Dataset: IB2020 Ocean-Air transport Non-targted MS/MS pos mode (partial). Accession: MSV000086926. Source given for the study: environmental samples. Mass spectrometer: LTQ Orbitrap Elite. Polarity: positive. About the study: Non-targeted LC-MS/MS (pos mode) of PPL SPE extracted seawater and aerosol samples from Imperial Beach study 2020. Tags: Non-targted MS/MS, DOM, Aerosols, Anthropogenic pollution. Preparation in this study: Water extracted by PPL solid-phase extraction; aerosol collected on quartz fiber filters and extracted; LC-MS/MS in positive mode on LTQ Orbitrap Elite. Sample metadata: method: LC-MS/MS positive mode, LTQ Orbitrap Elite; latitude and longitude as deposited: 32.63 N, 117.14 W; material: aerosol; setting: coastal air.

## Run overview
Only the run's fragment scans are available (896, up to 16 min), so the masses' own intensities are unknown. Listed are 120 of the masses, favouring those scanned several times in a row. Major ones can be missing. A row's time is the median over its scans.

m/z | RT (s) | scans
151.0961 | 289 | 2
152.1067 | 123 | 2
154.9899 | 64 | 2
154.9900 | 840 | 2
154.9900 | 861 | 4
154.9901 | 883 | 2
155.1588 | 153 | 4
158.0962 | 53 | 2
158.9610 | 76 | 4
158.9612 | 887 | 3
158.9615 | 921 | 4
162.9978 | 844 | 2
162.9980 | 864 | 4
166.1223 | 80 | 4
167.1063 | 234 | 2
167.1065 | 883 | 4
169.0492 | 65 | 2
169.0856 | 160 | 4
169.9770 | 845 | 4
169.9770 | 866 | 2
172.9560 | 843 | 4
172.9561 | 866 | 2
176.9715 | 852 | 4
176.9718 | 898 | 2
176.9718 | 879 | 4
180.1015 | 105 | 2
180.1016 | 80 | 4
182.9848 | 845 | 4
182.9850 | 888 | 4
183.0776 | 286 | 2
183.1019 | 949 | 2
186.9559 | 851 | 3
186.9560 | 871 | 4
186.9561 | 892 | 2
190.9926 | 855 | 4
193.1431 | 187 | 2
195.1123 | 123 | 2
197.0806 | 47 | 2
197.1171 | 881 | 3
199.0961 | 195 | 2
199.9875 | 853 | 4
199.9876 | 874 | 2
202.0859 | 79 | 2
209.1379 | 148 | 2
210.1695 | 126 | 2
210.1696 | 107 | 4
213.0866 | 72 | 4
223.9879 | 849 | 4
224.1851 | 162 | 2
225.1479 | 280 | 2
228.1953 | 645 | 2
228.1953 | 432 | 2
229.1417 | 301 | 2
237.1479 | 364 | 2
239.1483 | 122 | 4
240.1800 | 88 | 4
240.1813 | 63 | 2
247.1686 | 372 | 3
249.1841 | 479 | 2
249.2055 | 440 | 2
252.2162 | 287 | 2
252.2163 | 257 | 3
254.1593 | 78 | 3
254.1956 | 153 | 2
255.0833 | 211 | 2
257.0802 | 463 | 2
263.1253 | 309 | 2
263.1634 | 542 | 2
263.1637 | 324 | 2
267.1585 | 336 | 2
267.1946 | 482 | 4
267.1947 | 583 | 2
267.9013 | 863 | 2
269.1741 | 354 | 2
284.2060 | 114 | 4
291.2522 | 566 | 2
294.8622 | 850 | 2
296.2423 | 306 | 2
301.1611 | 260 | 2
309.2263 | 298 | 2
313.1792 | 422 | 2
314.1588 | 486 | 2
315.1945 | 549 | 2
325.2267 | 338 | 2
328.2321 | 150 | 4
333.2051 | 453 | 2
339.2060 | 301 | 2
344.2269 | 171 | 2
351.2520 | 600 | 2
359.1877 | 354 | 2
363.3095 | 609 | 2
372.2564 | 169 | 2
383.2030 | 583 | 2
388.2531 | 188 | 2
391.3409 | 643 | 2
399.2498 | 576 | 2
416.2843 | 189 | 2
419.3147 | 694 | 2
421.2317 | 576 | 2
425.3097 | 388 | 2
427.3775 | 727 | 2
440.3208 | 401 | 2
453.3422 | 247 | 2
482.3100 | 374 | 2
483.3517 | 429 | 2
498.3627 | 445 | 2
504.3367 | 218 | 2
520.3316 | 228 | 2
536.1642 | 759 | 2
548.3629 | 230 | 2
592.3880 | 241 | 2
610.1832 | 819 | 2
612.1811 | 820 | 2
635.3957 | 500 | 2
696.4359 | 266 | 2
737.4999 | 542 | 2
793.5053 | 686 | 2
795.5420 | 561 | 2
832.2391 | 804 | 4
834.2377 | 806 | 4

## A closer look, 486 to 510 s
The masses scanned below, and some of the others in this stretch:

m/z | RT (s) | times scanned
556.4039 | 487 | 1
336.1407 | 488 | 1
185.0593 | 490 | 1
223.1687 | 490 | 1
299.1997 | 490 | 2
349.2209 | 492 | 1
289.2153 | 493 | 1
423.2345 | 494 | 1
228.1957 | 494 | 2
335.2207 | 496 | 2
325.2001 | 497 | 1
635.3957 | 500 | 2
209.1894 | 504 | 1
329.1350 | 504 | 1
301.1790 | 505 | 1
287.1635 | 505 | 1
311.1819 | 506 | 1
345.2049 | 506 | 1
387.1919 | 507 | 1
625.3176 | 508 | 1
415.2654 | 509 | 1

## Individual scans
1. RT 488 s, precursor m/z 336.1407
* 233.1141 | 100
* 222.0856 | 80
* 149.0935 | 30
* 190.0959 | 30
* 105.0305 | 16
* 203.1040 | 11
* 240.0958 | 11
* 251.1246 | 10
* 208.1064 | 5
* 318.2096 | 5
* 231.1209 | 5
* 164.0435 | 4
Candidate ion formulas, none certain: C15H23NNaO6+ 0.09. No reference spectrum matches.

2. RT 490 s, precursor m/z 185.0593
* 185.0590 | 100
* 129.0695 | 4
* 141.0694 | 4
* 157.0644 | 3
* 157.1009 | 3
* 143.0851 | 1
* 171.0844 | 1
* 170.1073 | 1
The ion is C12H9O2+.
Annotated peaks:
  m/z 129.0695 C10H9+ (loss of C2O2)
  m/z 141.0694 C11H9+ (loss of CO2)
  m/z 157.0644 C11H9O+ (loss of CO)
  m/z 185.0590 precursor

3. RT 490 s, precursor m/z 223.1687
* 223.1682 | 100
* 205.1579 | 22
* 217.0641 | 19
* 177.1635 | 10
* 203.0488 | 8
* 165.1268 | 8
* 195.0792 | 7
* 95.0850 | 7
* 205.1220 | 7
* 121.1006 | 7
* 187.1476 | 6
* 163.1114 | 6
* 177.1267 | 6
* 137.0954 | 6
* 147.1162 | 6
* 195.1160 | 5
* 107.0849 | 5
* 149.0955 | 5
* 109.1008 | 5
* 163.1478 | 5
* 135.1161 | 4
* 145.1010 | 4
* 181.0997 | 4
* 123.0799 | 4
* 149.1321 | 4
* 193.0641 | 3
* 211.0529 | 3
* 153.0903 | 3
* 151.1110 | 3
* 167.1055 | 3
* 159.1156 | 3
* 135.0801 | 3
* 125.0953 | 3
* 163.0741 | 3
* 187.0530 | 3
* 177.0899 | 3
Ion C14H23O2+, likely [M+H]+ of C14H22O2; structure open.
Annotated peaks:
  m/z 95.0850 C7H11+
  m/z 107.0849 C8H11+
  m/z 109.1008 C8H13+
  m/z 121.1006 C9H13+
  m/z 123.0799 C8H11O+
  m/z 125.0953 C8H13O+ (loss of C6H10O)
  m/z 135.0801 C9H11O+ (loss of C5H12O)
  m/z 135.1161 C10H15+ (loss of C4H8O2)
  m/z 137.0954 C9H13O+ (loss of C5H10O)
  m/z 145.1010 C11H13+
  m/z 147.1162 C11H15+ (loss of C3H8O2)
  m/z 149.0955 C10H13O+ (loss of C4H10O)
  m/z 149.1321 C11H17+ (loss of C3H6O2)
  m/z 151.1110 C10H15O+ (loss of C4H8O)
  m/z 153.0903 C9H13O2+ (loss of C5H10)
  m/z 159.1156 C12H15+
  m/z 163.1114 C11H15O+ (loss of C3H8O)
  m/z 163.1478 C12H19+ (loss of C2H4O2)
  m/z 165.1268 C11H17O+ (loss of C3H6O)
  m/z 167.1055 C10H15O2+ (loss of C4H8)
  m/z 177.1267 C12H17O+ (loss of C2H6O)
  m/z 177.1635 C13H21+ (loss of CH2O2)
  m/z 187.1476 C14H19+ (loss of 2 H2O)
  m/z 205.1579 C14H21O+ (loss of H2O)
  m/z 223.1682 precursor
Ranked candidates for C14H22O2 [M+H]+:
  0.11 Kobusone, CC1(C)CC2C(=O)CCC3OC3(C)CCC21
  0.89 not listed

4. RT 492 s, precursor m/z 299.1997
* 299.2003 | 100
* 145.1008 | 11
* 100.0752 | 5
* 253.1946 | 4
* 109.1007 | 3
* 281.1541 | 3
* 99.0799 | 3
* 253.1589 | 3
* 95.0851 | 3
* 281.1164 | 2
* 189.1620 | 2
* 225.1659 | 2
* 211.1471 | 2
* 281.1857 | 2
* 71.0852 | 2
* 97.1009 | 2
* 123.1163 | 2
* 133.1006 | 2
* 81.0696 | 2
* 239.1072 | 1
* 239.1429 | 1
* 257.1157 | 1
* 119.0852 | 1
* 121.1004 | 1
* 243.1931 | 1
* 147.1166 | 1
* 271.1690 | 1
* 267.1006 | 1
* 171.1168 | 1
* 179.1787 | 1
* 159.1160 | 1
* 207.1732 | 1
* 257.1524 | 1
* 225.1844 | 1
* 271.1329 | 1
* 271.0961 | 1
The ion is C20H27O2+.
Annotated peaks:
  m/z 71.0852 C5H11+
  m/z 81.0696 C6H9+
  m/z 95.0851 C7H11+
  m/z 97.1009 C7H13+
  m/z 99.0799 C6H11O+
  m/z 109.1007 C8H13+
  m/z 119.0852 C9H11+
  m/z 121.1004 C9H13+
  m/z 123.1163 C9H15+
  m/z 133.1006 C10H13+
  m/z 145.1008 C11H13+
  m/z 147.1166 C11H15+
  m/z 159.1160 C12H15+
  m/z 171.1168 C13H15+
  m/z 179.1787 C13H23+
  m/z 207.1732 C14H23O+ (loss of C6H4O)
  m/z 211.1471 C16H19+ (loss of C4H8O2)
  m/z 239.1429 C17H19O+ (loss of C3H8O)
  m/z 253.1946 C19H25+ (loss of CH2O2)
  m/z 257.1524 C17H21O2+ (loss of C3H6)
  m/z 271.1690 C18H23O2+ (loss of C2H4)
  m/z 299.2003 precursor
Ranked candidates for C20H28O3 [M+H-H2O]+:
  0.19 hydroxyretinoate, CC(C=CC1=C(C)C(O)CCC1(C)C)=CC=CC(C)=CC(=O)O
  0.05 18-hydroxyretinoate, CC(C=CC1=C(CO)CCCC1(C)C)=CC=CC(C)=CC(=O)O
  0.04 19-Hydroxy-13-cis-retinoic acid, CC(C=CC=C(C=CC1=C(C)CCCC1(C)C)CO)=CC(=O)O
  0.72 not listed

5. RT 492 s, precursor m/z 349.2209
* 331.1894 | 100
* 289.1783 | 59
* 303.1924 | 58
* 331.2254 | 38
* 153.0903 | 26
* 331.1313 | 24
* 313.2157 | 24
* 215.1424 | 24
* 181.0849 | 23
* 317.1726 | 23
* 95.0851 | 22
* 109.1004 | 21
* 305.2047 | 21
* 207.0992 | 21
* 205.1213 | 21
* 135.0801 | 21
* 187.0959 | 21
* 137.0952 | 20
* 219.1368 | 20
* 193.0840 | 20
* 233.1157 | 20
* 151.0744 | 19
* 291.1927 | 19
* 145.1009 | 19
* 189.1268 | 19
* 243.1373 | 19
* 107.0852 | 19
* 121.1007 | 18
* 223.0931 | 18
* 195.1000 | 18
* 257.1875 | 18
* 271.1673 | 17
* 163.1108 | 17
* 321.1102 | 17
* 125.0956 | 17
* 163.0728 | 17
Best ion formula, uncertain: C17H33O7+. Another ion of the same compound would help confirm this.

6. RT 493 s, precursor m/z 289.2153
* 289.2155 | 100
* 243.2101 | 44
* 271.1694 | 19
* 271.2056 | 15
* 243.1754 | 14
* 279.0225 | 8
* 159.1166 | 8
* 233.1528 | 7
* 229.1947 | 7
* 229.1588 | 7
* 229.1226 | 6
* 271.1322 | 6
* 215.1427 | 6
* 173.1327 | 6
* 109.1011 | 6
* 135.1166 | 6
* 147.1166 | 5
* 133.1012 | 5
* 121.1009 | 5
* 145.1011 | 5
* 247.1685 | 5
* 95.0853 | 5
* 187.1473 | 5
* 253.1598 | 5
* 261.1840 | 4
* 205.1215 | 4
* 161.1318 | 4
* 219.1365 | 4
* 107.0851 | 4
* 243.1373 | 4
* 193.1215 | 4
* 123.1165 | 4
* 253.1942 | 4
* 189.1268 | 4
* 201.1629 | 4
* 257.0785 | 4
The ion is C19H29O2+.
Annotated peaks:
  m/z 95.0853 C7H11+
  m/z 107.0851 C8H11+
  m/z 109.1011 C8H13+
  m/z 121.1009 C9H13+
  m/z 123.1165 C9H15+
  m/z 133.1012 C10H13+
  m/z 135.1166 C10H15+
  m/z 145.1011 C11H13+
  m/z 147.1166 C11H15+
  m/z 159.1166 C12H15+
  m/z 161.1318 C12H17+
  m/z 173.1327 C13H17+
  m/z 187.1473 C14H19+
  m/z 189.1268 C13H17O+
  m/z 193.1215 C12H17O2+ (loss of C7H12)
  m/z 201.1629 C15H21+ (loss of C4H8O2)
  m/z 205.1215 C13H17O2+ (loss of C6H12)
  m/z 215.1427 C15H19O+ (loss of C4H10O)
  m/z 219.1365 C14H19O2+ (loss of C5H10)
  m/z 229.1588 C16H21O+ (loss of C3H8O)
  m/z 229.1947 C17H25+ (loss of C2H4O2)
  m/z 233.1528 C15H21O2+ (loss of C4H8)
  m/z 243.2101 C18H27+ (loss of CH2O2)
  m/z 247.1685 C16H23O2+ (loss of C3H6)
  m/z 253.1942 C19H25+ (loss of 2 H2O)
  m/z 261.1840 C17H25O2+ (loss of C2H4)
  m/z 271.2056 C19H27O+ (loss of H2O)
  m/z 289.2155 precursor

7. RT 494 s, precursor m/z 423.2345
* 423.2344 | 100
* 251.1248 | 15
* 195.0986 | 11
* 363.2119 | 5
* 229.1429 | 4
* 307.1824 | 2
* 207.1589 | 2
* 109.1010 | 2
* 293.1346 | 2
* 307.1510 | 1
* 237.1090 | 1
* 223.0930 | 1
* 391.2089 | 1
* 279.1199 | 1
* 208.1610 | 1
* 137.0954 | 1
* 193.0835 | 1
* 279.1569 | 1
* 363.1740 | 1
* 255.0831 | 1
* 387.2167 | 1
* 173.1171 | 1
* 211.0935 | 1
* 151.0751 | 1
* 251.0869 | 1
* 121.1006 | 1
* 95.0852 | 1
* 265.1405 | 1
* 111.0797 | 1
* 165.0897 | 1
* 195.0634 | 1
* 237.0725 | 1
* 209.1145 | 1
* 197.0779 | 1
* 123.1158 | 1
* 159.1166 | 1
Ion C21H36NaO7+, likely [M+Na]+ of C21H36O7; structure open.
Annotated peaks:
  m/z 95.0852 C7H11+
  m/z 109.1010 C8H13+
  m/z 111.0797 C7H11O+
  m/z 121.1006 C9H13+
  m/z 123.1158 C9H15+
  m/z 137.0954 C9H13O+
  m/z 151.0751 C9H11O2+
  m/z 159.1166 C12H15+
  m/z 165.0897 C10H13O2+
  m/z 173.1171 C9H17O3+
  m/z 193.0835 C9H14NaO3+
  m/z 195.0986 C9H16NaO3+
  m/z 197.0779 C8H14NaO4+
  m/z 207.1589 C10H23O4+
  m/z 209.1145 C10H18NaO3+
  m/z 211.0935 C9H16NaO4+
  m/z 223.0930 C10H16NaO4+
  m/z 229.1429 C12H21O4+
  m/z 237.0725 C10H14NaO5+
  m/z 237.1090 C11H18NaO4+
  m/z 251.1248 C12H20NaO4+
  m/z 255.0831 C10H16NaO6+
  m/z 265.1405 C13H22NaO4+
  m/z 279.1199 C13H20NaO5+
  m/z 293.1346 C14H22NaO5+
  m/z 307.1510 C15H24NaO5+
  m/z 363.2119 C19H32NaO5+ (loss of C2H4O2)
  m/z 391.2089 C20H32NaO6+ (loss of CH4O)
  m/z 423.2344 precursor

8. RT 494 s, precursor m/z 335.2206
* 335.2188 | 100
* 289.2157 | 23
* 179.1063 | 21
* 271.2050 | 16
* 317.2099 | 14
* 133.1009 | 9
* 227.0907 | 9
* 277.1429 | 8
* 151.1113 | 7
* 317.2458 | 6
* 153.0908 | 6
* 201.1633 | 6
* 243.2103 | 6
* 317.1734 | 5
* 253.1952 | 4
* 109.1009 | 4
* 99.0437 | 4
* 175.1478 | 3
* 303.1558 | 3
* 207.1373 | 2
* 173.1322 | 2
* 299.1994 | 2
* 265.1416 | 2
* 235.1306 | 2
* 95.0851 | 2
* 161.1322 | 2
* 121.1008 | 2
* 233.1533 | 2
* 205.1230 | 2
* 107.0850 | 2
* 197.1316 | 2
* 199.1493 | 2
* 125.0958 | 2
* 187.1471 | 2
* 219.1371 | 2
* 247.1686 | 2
The ion is C20H31O4+.
Annotated peaks:
  m/z 95.0851 C7H11+
  m/z 99.0437 C5H7O2+
  m/z 107.0850 C8H11+
  m/z 109.1009 C8H13+
  m/z 121.1008 C9H13+
  m/z 125.0958 C8H13O+
  m/z 133.1009 C10H13+
  m/z 151.1113 C10H15O+
  m/z 153.0908 C9H13O2+
  m/z 161.1322 C12H17+
  m/z 173.1322 C13H17+
  m/z 175.1478 C13H19+
  m/z 179.1063 C11H15O2+
  m/z 187.1471 C14H19+
  m/z 201.1633 C15H21+
  m/z 207.1373 C13H19O2+
  m/z 219.1371 C14H19O2+
  m/z 233.1533 C15H21O2+
  m/z 243.2103 C18H27+ (loss of C2H4O4)
  m/z 247.1686 C16H23O2+ (loss of C4H8O2)
  m/z 253.1952 C19H25+
  m/z 265.1416 C15H21O4+ (loss of C5H10)
  m/z 271.2050 C19H27O+ (loss of CH2O2 + H2O)
  m/z 277.1429 C16H21O4+ (loss of C4H10)
  m/z 289.2157 C19H29O2+ (loss of CH2O2)
  m/z 299.1994 C20H27O2+ (loss of 2 H2O)
  m/z 317.2099 C20H29O3+ (loss of H2O)
  m/z 335.2188 precursor

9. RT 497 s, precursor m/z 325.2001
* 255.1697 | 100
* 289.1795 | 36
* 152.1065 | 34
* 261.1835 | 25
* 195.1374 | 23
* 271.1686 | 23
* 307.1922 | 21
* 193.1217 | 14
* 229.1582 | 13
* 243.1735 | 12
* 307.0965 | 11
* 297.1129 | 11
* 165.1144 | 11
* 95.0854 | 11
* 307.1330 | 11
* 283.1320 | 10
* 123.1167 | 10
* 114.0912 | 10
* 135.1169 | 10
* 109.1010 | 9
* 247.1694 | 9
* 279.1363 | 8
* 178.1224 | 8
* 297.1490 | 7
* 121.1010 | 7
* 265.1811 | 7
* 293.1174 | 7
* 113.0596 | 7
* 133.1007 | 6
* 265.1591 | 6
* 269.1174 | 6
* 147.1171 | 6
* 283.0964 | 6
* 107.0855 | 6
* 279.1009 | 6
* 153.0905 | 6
Precursor loses 2 H2O to 289.1795, 3 H2O to 271.1686, CH2O2 + H2O to 261.1835. Small ions: 153.0905 C9H13O2+, 152.1065 C9H14NO+, 135.1169 C10H15+, 133.1007 C10H13+, 123.1167 C9H15+, 121.1010 C9H13+, 114.0912 C6H12NO+, 113.0596 C6H9O2+, 109.1010 C8H13+, 107.0855 C8H11+, 95.0854 C7H11+. Formula: undetermined. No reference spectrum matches.

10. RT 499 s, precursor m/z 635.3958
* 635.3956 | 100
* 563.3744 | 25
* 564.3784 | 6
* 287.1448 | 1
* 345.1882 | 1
Ion C30H60NaO12+, likely [M+Na]+ of C30H60O12; structure open. Another ion of the same compound would help confirm this.
Annotated peaks:
  m/z 287.1448 C12H24NaO6+
  m/z 345.1882 C15H30NaO7+
  m/z 563.3744 C27H56NaO10+ (loss of C3H4O2)
  m/z 635.3956 precursor

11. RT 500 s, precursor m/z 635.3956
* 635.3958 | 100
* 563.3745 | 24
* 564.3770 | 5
Best ion formula, uncertain: C30H60NaO12+.
Annotated peaks:
  m/z 563.3745 C27H56NaO10+ (loss of C3H4O2)
  m/z 635.3958 precursor
Ranked candidates for C30H60O12 [M+Na]+:
  0.16 CCCCCCCCCOCCOCCOCCOCCOCCOCCOCCOCCOCCOCCC(=O)O (in silico)
  0.84 not listed

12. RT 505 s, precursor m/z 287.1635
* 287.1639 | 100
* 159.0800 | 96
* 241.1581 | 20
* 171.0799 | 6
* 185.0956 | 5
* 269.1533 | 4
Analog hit: 1,4a-dimethyl-9-oxo-7-propan-2-yl-3,4,10,10a-tetrahydro-2H-phenanthrene-1-carboxylic acid | CC(C)c1ccc2c(c1)C(=O)CC1C(C)(C(=O)O)CCCC21C | [M+H]+ | delta -28.0313 | -C2H4. So [M+H]+ of C18H22O3. The scaffold is a hypothesis.
Annotated peaks:
  m/z 159.0800 C11H11O+
  m/z 171.0799 C12H11O+
  m/z 185.0956 C13H13O+
  m/z 241.1581 C17H21O+ (loss of CH2O2)
  m/z 287.1639 precursor

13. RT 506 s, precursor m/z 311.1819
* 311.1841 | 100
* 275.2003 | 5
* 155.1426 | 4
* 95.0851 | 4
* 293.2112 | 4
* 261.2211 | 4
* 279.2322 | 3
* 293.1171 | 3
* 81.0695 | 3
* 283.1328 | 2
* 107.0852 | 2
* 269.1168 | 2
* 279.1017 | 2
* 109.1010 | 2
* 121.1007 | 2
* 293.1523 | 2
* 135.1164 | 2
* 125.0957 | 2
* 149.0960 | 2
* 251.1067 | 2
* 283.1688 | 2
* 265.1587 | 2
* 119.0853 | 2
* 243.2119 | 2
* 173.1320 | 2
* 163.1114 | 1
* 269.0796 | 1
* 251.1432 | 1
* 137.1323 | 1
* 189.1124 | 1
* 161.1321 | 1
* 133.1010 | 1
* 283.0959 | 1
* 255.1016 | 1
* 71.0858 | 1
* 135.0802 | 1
Small ions: 173.1320 C13H17+, 161.1321 C12H17+, 155.1426 C10H19O+, 137.1323 C10H17+, 135.1164 C10H15+, 133.1010 C10H13+, 125.0957 C8H13O+, 121.1007 C9H13+, 119.0853 C9H11+, 109.1010 C8H13+, 107.0852 C8H11+, 95.0851 C7H11+, 81.0695 C6H9+, 71.0858 C5H11+. Formula: undetermined. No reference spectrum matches.

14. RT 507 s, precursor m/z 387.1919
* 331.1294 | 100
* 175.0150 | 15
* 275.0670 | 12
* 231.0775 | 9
Best ion formula, uncertain: C21H32KO4+. Another ion of the same compound would help confirm this.
Annotated peaks:
  m/z 175.0150 C8H8KO2+
  m/z 231.0775 C12H16KO2+
  m/z 275.0670 C13H16KO4+
  m/z 331.1294 C17H24KO4+ (loss of C4H8)

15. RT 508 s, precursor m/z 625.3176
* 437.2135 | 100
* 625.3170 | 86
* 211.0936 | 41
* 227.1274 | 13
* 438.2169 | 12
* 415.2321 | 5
Best ion formula, uncertain: C30H50NaO12+.
Annotated peaks:
  m/z 211.0936 C9H16NaO4+
  m/z 227.1274 C12H19O4+
  m/z 415.2321 C21H35O8+
  m/z 437.2135 C21H34NaO8+
  m/z 625.3170 precursor

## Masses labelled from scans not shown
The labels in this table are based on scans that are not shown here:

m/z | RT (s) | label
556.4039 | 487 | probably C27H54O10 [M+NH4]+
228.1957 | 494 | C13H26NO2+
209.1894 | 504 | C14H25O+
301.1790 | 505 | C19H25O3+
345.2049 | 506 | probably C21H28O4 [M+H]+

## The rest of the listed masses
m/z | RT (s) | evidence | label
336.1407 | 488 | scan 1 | unknown
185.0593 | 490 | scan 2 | C12H9O2+
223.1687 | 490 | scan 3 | probably C14H22O2 [M+H]+
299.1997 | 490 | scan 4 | C20H27O2+
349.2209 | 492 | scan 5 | tentatively C17H33O7+
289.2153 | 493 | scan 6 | C19H29O2+
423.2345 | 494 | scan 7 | probably C21H36O7 [M+Na]+
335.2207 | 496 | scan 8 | C20H31O4+
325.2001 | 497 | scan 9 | unknown
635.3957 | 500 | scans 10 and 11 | probably C30H60O12 [M+Na]+
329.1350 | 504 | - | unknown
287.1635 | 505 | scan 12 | probably C18H22O3 [M+H]+
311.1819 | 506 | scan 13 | unknown
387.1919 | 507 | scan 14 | tentatively C21H32KO4+
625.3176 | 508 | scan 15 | tentatively C30H50NaO12+
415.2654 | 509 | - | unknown